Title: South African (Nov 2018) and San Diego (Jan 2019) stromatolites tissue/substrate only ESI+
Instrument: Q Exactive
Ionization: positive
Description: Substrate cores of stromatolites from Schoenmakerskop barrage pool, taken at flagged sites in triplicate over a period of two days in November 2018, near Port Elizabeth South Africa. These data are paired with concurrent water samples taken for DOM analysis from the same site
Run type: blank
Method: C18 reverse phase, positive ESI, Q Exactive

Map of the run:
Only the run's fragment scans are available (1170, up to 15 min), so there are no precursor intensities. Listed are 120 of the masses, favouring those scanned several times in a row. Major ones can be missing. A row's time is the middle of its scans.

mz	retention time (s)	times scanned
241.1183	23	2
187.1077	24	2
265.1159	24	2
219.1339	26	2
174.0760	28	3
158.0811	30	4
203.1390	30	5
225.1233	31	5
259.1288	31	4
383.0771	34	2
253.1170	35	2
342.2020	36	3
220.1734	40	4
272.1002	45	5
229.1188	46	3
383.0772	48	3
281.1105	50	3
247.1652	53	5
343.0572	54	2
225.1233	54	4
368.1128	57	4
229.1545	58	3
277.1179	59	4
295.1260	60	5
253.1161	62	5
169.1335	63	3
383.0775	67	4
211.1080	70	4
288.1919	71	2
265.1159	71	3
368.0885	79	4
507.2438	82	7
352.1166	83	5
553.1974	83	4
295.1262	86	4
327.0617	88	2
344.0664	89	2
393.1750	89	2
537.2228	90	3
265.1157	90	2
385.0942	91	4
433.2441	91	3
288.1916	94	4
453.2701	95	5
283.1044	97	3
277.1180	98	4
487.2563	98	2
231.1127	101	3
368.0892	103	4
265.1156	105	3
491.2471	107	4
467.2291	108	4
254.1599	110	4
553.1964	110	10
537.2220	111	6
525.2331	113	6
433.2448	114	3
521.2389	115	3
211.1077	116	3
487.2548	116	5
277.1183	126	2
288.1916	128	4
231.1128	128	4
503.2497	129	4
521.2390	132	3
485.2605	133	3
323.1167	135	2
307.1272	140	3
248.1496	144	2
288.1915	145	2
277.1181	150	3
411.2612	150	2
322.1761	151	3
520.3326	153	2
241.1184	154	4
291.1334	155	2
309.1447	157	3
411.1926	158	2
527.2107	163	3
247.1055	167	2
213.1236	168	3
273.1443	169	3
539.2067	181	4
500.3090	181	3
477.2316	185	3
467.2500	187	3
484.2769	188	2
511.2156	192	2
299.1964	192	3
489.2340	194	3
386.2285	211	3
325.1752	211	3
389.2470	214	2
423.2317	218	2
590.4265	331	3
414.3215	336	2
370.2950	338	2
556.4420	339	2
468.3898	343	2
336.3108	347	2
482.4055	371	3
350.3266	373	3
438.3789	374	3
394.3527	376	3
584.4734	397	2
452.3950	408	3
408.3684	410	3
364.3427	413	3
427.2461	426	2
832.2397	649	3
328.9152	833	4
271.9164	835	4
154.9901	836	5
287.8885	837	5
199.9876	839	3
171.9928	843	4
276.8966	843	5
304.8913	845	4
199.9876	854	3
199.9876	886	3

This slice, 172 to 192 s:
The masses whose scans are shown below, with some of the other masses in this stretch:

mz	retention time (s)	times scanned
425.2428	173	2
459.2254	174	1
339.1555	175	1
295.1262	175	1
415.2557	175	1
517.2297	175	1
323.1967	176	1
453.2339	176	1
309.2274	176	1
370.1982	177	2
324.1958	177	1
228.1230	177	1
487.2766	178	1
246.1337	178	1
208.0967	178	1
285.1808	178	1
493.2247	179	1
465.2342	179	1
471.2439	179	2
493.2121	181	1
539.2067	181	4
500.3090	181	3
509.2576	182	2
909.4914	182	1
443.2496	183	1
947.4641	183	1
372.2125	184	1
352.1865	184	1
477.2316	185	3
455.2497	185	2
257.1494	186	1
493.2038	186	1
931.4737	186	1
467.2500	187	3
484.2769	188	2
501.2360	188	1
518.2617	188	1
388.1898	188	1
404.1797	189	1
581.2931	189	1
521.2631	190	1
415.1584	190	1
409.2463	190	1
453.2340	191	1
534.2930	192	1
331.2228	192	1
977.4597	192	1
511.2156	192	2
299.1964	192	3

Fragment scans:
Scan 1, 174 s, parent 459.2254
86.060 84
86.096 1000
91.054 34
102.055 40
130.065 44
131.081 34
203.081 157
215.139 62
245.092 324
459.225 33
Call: Small ions: 86.096 C5H12N+, 86.060 C4H8NO+. Often a marker: 86.096 (leucine or isoleucine immonium); isomers are possible.

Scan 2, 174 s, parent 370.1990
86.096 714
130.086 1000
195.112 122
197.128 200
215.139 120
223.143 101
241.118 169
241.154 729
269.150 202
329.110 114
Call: Small ions: 130.086 C6H12NO2+, 86.096 C5H12N+. Often a marker: 86.096 (leucine or isoleucine immonium); isomers are possible.

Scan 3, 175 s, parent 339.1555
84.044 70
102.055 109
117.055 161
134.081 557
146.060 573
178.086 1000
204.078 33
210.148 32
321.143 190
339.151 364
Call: Tentative composition C16H23N2O6+. Another ion of the same compound would help confirm this.
Annotated peaks: m/z 339.151 precursor | m/z 321.143 C16H21N2O5+ loss of H2O | m/z 178.086 C10H12NO2+ | m/z 146.060 C9H8NO+ | m/z 134.081 C5H12NO3+ | m/z 117.055 C5H9O3+ | m/z 102.055 C4H8NO2+ | m/z 84.044 C4H6NO+

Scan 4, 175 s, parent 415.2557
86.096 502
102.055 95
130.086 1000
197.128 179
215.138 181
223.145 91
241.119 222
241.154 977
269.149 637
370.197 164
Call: Tentative composition C19H35N4O6+.
Annotated peaks: m/z 370.197 C17H28N3O6+ loss of C2H7N | m/z 269.149 C13H21N2O4+ | m/z 241.154 C12H21N2O3+ | m/z 241.119 C11H17N2O4+ | m/z 223.145 C12H19N2O2+ | m/z 215.138 C10H19N2O3+ | m/z 197.128 C10H17N2O2+ | m/z 130.086 C6H12NO2+ | m/z 102.055 C4H8NO2+ | m/z 86.096 C5H12N+

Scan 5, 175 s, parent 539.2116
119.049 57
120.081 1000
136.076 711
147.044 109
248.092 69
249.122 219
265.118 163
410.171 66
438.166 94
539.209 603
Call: Tentative formulas, best first: C25H32N4NaO8+ 0.09. Small ions: 136.076 C8H10NO+, 120.081 C8H10N+. Often a marker: 136.076 (tyrosine immonium), 120.081 (phenylalanine immonium); isomers are possible.

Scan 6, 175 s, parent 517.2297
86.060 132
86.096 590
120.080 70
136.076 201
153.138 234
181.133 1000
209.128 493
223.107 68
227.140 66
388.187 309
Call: Neutral losses: C5H7NO3 to 388.187. Small ions: 153.138 C9H17N2+, 136.076 C8H10NO+, 120.080 C8H10N+, 86.096 C5H12N+, 86.060 C4H8NO+. Often a marker: 136.076 (tyrosine immonium), 86.096 (leucine or isoleucine immonium); isomers are possible.

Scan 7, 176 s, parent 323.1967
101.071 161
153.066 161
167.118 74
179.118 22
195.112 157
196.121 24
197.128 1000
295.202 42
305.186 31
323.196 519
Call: Tentative composition C17H27N2O4+.
Annotated peaks: m/z 323.196 precursor | m/z 295.202 C16H27N2O3+ loss of CO | m/z 197.128 C10H17N2O2+ | m/z 195.112 C10H15N2O2+ | m/z 167.118 C9H15N2O+ | m/z 153.066 C7H9N2O2+ | m/z 101.071 C4H9N2O+
Possible structures for C17H26N2O4 [M+H]+ (probability): CC1(C(=O)O)CCC(C(=O)NNC(=O)C2CC23CCC3)C1(C)C: 35% | CCC=C(C)NC(=O)C(OCC1(COC(C)=O)CC1)=C(C)C=N: 7% | something else: 58%

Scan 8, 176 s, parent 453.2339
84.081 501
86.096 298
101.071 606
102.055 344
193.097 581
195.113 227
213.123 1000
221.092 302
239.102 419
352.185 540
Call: Tentative formulas, best first: C21H33N4O7+ 0.26. Small ions: 102.055 C4H8NO2+, 101.071 C4H9N2O+, 86.096 C5H12N+, 84.081 C5H10N+. Often a marker: 86.096 (leucine or isoleucine immonium), 84.081 (lysine or pipecolate immonium); isomers are possible.

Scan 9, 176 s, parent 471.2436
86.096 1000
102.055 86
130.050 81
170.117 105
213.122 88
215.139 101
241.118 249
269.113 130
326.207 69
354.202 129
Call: Small ions: 170.117 C9H16NO2+, 130.050 C5H8NO3+, 102.055 C4H8NO2+, 86.096 C5H12N+. Often a marker: 86.096 (leucine or isoleucine immonium); isomers are possible.

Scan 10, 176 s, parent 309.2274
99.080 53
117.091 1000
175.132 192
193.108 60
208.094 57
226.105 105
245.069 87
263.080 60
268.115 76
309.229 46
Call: C15H33O6+; most likely C15H32O6 as [M+H]+. No structure assigned. Likely class: Organooxygen compounds.
Annotated peaks: m/z 309.229 precursor | m/z 175.132 C9H19O3+ | m/z 117.091 C6H13O2+ | m/z 99.080 C6H11O+
Possible structures for C15H32O6 [M+H]+ (probability): PPG (5), CC(O)COC(C)COC(C)COC(C)COC(C)CO: 28% | OCCCOCCCOCCCOCCCOCCCO: 6% | CC(O)COCC(C)OC(C)COCC(C)OC(C)CO: 4% | something else: 62%

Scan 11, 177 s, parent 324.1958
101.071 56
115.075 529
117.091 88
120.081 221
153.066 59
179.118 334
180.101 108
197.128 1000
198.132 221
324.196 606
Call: Small ions: 120.081 C8H10N+, 117.091 C6H13O2+, 115.075 C6H11O2+, 101.071 C4H9N2O+. Often a marker: 120.081 (phenylalanine immonium); isomers are possible.

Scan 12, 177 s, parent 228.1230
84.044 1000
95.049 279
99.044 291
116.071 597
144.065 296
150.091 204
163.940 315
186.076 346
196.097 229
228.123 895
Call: Ion formula C11H18NO4+; adduct and structure open.
Annotated peaks: m/z 228.123 precursor | m/z 196.097 C10H14NO3+ loss of CH4O | m/z 186.076 C8H12NO4+ loss of C3H6 | m/z 150.091 C9H12NO+ loss of C2H6O3 | m/z 144.065 C6H10NO3+ loss of C5H8O | m/z 116.071 C5H10NO2+ | m/z 99.044 C5H7O2+ | m/z 95.049 C6H7O+ | m/z 84.044 C4H6NO+

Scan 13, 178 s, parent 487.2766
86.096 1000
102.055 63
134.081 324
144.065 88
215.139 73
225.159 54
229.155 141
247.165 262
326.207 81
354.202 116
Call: Tentative composition C22H39N4O8+.
Annotated peaks: m/z 354.202 C17H28N3O5+ | m/z 326.207 C16H28N3O4+ | m/z 247.165 C11H23N2O4+ | m/z 229.155 C11H21N2O3+ | m/z 225.159 C12H21N2O2+ | m/z 215.139 C10H19N2O3+ | m/z 144.065 C6H10NO3+ | m/z 134.081 C5H12NO3+ | m/z 102.055 C4H8NO2+ | m/z 86.096 C5H12N+
Possible structures for C22H38N4O8 [M+H]+ (probability): CCC(C)C(NC(=O)C(CCC(=O)O)NC(=O)C(N)CC(C)C)C(=O)N1CC(O)CC1C(=O)O (in silico): 11% | something else: 89%

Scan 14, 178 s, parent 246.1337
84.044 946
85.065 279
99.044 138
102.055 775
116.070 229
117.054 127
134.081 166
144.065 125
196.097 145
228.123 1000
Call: C11H20NO5+; most likely C11H19NO5 as [M+H]+. No structure assigned.
Annotated peaks: m/z 228.123 C11H18NO4+ loss of H2O | m/z 196.097 C10H14NO3+ | m/z 144.065 C6H10NO3+ | m/z 134.081 C5H12NO3+ | m/z 117.054 C5H9O3+ | m/z 116.070 C5H10NO2+ | m/z 102.055 C4H8NO2+ | m/z 99.044 C5H7O2+ | m/z 85.065 C5H9O+ | m/z 84.044 C4H6NO+

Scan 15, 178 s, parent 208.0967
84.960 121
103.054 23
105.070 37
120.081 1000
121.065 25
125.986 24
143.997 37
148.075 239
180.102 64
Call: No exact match. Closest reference: 3-hydroxypentanoyl phenylalanine, CCC(O)CC(=O)NC(Cc1ccccc1)C(=O)O ([M+H]+ 266.1387), shifted by -58.0419 (-C3H6O). Ion C11H14NO3+, neutral C11H13NO3. Treat the relationship as a lead only.
Annotated peaks: m/z 180.102 C10H14NO2+ loss of CO | m/z 148.075 C9H10NO+ loss of C2H4O2 | m/z 121.065 C8H9O+ loss of C3H5NO2 | m/z 120.081 C8H10N+ loss of C3H4O3 | m/z 103.054 C8H7+

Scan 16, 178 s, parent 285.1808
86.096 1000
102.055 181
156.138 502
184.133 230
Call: Tentative composition C14H25N2O4+.
Annotated peaks: m/z 184.133 C10H18NO2+ | m/z 156.138 C9H18NO+ | m/z 102.055 C4H8NO2+ | m/z 86.096 C5H12N+

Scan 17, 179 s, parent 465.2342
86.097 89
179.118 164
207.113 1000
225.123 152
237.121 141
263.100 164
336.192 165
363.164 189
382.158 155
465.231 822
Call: Neutral losses: C5H7NO3 to 336.192. Small ions: 86.097 C5H12N+.

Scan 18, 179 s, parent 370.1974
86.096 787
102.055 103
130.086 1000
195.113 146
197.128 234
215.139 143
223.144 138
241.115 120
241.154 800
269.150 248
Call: Tentative composition C17H28N3O6+. Another ion of the same compound would help confirm this.
Annotated peaks: m/z 269.150 C13H21N2O4+ | m/z 241.154 C12H21N2O3+ | m/z 223.144 C12H19N2O2+ | m/z 215.139 C10H19N2O3+ | m/z 197.128 C10H17N2O2+ | m/z 195.113 C10H15N2O2+ | m/z 130.086 C6H12NO2+ | m/z 102.055 C4H8NO2+ | m/z 86.096 C5H12N+

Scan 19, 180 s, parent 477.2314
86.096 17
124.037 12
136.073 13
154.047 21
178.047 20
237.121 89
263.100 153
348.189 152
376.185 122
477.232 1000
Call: C21H34N4NaO7+; most likely C21H34N4O7 as [M+Na]+. No structure assigned.
Annotated peaks: m/z 477.232 precursor | m/z 348.189 C16H27N3NaO4+ | m/z 263.100 C11H16N2NaO4+ | m/z 237.121 C10H18N2NaO3+ | m/z 178.047 C7H9NNaO3+ | m/z 154.047 C5H9NNaO3+ | m/z 136.073 C6H11NNaO+ | m/z 124.037 C4H7NNaO2+ | m/z 86.096 C5H12N+

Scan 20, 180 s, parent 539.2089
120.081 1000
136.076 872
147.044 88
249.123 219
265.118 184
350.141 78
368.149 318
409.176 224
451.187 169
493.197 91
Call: Small ions: 136.076 C8H10NO+, 120.081 C8H10N+. Often a marker: 136.076 (tyrosine immonium), 120.081 (phenylalanine immonium); isomers are possible.

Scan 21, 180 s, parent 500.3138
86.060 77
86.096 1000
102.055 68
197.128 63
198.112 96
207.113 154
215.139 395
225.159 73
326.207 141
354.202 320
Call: Small ions: 102.055 C4H8NO2+, 86.096 C5H12N+, 86.060 C4H8NO+. Often a marker: 86.096 (leucine or isoleucine immonium); isomers are possible.

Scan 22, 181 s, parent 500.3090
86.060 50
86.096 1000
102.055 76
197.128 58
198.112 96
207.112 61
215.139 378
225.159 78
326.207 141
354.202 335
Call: Tentative composition C23H42N5O7+.
Annotated peaks: m/z 354.202 C17H28N3O5+ | m/z 326.207 C16H28N3O4+ | m/z 225.159 C12H21N2O2+ | m/z 215.139 C10H19N2O3+ | m/z 207.112 C11H15N2O2+ | m/z 198.112 C10H16NO3+ | m/z 197.128 C10H17N2O2+ | m/z 102.055 C4H8NO2+ | m/z 86.096 C5H12N+ | m/z 86.060 C4H8NO+

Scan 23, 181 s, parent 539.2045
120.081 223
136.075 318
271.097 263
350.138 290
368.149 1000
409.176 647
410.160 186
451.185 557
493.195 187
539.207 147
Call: Tentative formulas, best first: C28H31N2O9+ 0.17. Small ions: 136.075 C8H10NO+, 120.081 C8H10N+. Often a marker: 136.075 (tyrosine immonium), 120.081 (phenylalanine immonium); isomers are possible.

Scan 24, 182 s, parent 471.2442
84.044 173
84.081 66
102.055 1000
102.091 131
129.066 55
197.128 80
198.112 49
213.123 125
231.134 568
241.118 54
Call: Tentative formulas, best first: C21H35N4O8+ 0.11. Small ions: 129.066 C5H9N2O2+, 102.091 C5H12NO+, 102.055 C4H8NO2+, 84.081 C5H10N+, 84.044 C4H6NO+. Often a marker: 84.044 (glutamate or glutamine fragment); isomers are possible.

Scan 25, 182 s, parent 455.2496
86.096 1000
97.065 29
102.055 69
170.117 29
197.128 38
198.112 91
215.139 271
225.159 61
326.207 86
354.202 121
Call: Appears at about the same time as scan 19, and together they fit one molecule, C21H34N4O7, as [M+Na]+ there and [M+H]+ here. That would make the ion C21H35N4O7+.
Annotated peaks: m/z 354.202 C17H28N3O5+ | m/z 326.207 C16H28N3O4+ | m/z 225.159 C12H21N2O2+ | m/z 215.139 C10H19N2O3+ | m/z 198.112 C10H16NO3+ | m/z 102.055 C4H8NO2+ | m/z 86.096 C5H12N+

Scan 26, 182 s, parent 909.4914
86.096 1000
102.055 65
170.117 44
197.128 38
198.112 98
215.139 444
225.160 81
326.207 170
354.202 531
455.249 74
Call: Small ions: 102.055 C4H8NO2+, 86.096 C5H12N+. Often a marker: 86.096 (leucine or isoleucine immonium); isomers are possible.

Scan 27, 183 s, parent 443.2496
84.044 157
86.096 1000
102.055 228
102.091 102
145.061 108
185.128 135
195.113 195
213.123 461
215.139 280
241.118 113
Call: Tentative composition C20H35N4O7+.
Annotated peaks: m/z 241.118 C11H17N2O4+ | m/z 215.139 C10H19N2O3+ | m/z 213.123 C10H17N2O3+ | m/z 195.113 C10H15N2O2+ | m/z 185.128 C9H17N2O2+ | m/z 145.061 C5H9N2O3+ | m/z 102.091 C5H12NO+ | m/z 102.055 C4H8NO2+ | m/z 86.096 C5H12N+ | m/z 84.044 C4H6NO+

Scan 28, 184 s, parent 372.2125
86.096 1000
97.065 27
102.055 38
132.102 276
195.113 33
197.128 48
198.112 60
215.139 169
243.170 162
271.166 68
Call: Tentative composition C17H30N3O6+.
Annotated peaks: m/z 271.166 C13H23N2O4+ | m/z 243.170 C12H23N2O3+ | m/z 215.139 C10H19N2O3+ | m/z 198.112 C10H16NO3+ | m/z 197.128 C10H17N2O2+ | m/z 132.102 C6H14NO2+ | m/z 86.096 C5H12N+

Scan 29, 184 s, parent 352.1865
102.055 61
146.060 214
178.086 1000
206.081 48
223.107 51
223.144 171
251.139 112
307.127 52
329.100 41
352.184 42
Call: Tentative composition C17H26N3O5+.
Annotated peaks: m/z 352.184 precursor | m/z 307.127 C15H19N2O5+ loss of C2H7N | m/z 251.139 C13H19N2O3+ | m/z 223.144 C12H19N2O2+ | m/z 223.107 C11H15N2O3+ | m/z 206.081 C11H12NO3+ | m/z 178.086 C10H12NO2+ | m/z 146.060 C9H8NO+ | m/z 102.055 C4H8NO2+

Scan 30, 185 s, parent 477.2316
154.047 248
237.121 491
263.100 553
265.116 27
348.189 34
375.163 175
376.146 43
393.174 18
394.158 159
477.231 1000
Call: Tentative composition C21H34N4NaO7+.
Annotated peaks: m/z 477.231 precursor | m/z 394.158 C16H25N3NaO7+ loss of C5H9N | m/z 375.163 C16H24N4NaO5+ | m/z 348.189 C16H27N3NaO4+ | m/z 265.116 C11H18N2NaO4+ | m/z 263.100 C11H16N2NaO4+ | m/z 237.121 C10H18N2NaO3+ | m/z 154.047 C5H9NNaO3+
Possible structures for C21H34N4O7 [M+Na]+ (probability): CCOC(=O)C1CCCN1C(=O)C(C)NC(=O)NC(C)C(=O)N1CCCC1C(=O)OCC: 12% | something else: 88%

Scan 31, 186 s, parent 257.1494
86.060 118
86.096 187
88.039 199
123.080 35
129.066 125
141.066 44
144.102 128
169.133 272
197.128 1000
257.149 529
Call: C12H21N2O4+; most likely C12H20N2O4 as [M+H]+. No structure assigned. Likely class: Carboxylic acids and derivatives.
Annotated peaks: m/z 257.149 precursor | m/z 197.128 C10H17N2O2+ loss of C2H4O2 | m/z 169.133 C9H17N2O+ loss of C3H4O3 | m/z 144.102 C7H14NO2+ | m/z 141.066 C6H9N2O2+ | m/z 129.066 C5H9N2O2+ | m/z 88.039 C3H6NO2+ | m/z 86.096 C5H12N+ | m/z 86.060 C4H8NO+

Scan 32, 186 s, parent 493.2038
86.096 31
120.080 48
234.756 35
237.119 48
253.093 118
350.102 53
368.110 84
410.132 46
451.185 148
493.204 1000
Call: Appears at about the same time as scan 19, and together they fit one molecule, C21H34N4O7, as [M+Na]+ there and [M+K]+ here. From this scan alone: Small ions: 120.080 C8H10N+, 86.096 C5H12N+. Often a marker: 120.080 (phenylalanine immonium), 86.096 (leucine or isoleucine immonium); isomers are possible.

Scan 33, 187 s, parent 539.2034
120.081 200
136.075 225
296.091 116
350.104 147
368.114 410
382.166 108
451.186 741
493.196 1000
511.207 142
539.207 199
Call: Neutral losses: CO to 511.207, CH2O2 to 493.196. Small ions: 136.075 C8H10NO+, 120.081 C8H10N+. Often a marker: 136.075 (tyrosine immonium), 120.081 (phenylalanine immonium); isomers are possible.

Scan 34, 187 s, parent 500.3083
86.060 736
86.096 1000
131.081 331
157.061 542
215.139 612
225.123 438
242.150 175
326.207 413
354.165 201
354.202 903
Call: Tentative composition C23H42N5O7+.
Annotated peaks: m/z 354.202 C17H28N3O5+ | m/z 354.165 C16H24N3O6+ | m/z 326.207 C16H28N3O4+ | m/z 242.150 C11H20N3O3+ | m/z 225.123 C11H17N2O3+ | m/z 215.139 C10H19N2O3+ | m/z 157.061 C6H9N2O3+ | m/z 131.081 C5H11N2O2+ | m/z 86.096 C5H12N+ | m/z 86.060 C4H8NO+

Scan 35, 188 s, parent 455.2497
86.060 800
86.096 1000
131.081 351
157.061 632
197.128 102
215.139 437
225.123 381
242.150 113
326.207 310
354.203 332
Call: Appears at about the same time as scan 19, and the two masses fit one molecule, C21H34N4O7, as [M+Na]+ there and [M+H]+ here. The ion is then C21H35N4O7+.
Annotated peaks: m/z 354.203 C17H28N3O5+ | m/z 326.207 C16H28N3O4+ | m/z 242.150 C11H20N3O3+ | m/z 225.123 C11H17N2O3+ | m/z 215.139 C10H19N2O3+ | m/z 197.128 C10H17N2O2+ | m/z 157.061 C6H9N2O3+ | m/z 131.081 C5H11N2O2+ | m/z 86.096 C5H12N+ | m/z 86.060 C4H8NO+

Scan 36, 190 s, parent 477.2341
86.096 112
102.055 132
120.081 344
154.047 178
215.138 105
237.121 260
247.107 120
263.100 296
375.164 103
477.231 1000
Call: Small ions: 120.081 C8H10N+, 102.055 C4H8NO2+, 86.096 C5H12N+. Often a marker: 120.081 (phenylalanine immonium), 86.096 (leucine or isoleucine immonium); isomers are possible.

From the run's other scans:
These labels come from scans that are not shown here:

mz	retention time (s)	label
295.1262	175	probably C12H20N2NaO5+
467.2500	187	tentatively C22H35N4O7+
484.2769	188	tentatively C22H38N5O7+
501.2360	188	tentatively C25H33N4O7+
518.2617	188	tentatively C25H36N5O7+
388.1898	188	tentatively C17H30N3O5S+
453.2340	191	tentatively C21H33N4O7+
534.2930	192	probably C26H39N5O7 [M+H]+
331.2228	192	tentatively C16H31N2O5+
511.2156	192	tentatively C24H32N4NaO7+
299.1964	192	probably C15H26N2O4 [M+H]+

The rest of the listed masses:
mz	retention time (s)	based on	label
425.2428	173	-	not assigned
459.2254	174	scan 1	not assigned
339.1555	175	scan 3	tentatively C16H23N2O6+
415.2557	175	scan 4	tentatively C19H35N4O6+
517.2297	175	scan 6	not assigned
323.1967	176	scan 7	tentatively C17H27N2O4+
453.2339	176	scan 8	not assigned
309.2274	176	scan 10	probably C15H32O6 [M+H]+
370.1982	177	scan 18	tentatively C17H28N3O6+
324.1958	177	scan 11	not assigned
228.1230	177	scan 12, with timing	probably [M+H-H2O]+ of the molecule that gives 246.1337 (C11H19NO5)
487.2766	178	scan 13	tentatively C22H39N4O8+
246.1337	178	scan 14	probably C11H19NO5 [M+H]+
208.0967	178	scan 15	probably C11H13NO3 [M+H]+
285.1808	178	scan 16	tentatively C14H25N2O4+
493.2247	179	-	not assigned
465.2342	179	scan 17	not assigned
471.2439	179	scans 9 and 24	not assigned
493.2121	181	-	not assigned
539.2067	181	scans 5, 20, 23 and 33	not assigned
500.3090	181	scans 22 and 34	tentatively C23H42N5O7+
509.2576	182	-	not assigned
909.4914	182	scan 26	not assigned
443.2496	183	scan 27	tentatively C20H35N4O7+
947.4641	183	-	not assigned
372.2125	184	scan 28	tentatively C17H30N3O6+
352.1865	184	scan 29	tentatively C17H26N3O5+
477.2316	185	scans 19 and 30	probably C21H34N4O7 [M+Na]+
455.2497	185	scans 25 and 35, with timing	probably [M+H]+ of the molecule that gives 477.2316 (C21H34N4O7)
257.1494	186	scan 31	probably C12H20N2O4 [M+H]+
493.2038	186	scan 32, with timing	probably [M+K]+ of the molecule that gives 477.2316 (C21H34N4O7)
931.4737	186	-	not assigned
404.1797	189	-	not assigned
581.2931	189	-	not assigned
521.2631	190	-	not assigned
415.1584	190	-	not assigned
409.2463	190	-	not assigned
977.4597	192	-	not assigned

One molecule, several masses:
- At 178 s, 2 masses probably come from one molecule, C11H19NO5: 246.1337 [M+H]+ and 228.1230 [M+H-H2O]+.
- At 185 s, 3 masses probably come from one molecule, C21H34N4O7: 477.2316 [M+Na]+, 455.2497 [M+H]+ and 493.2038 [M+K]+.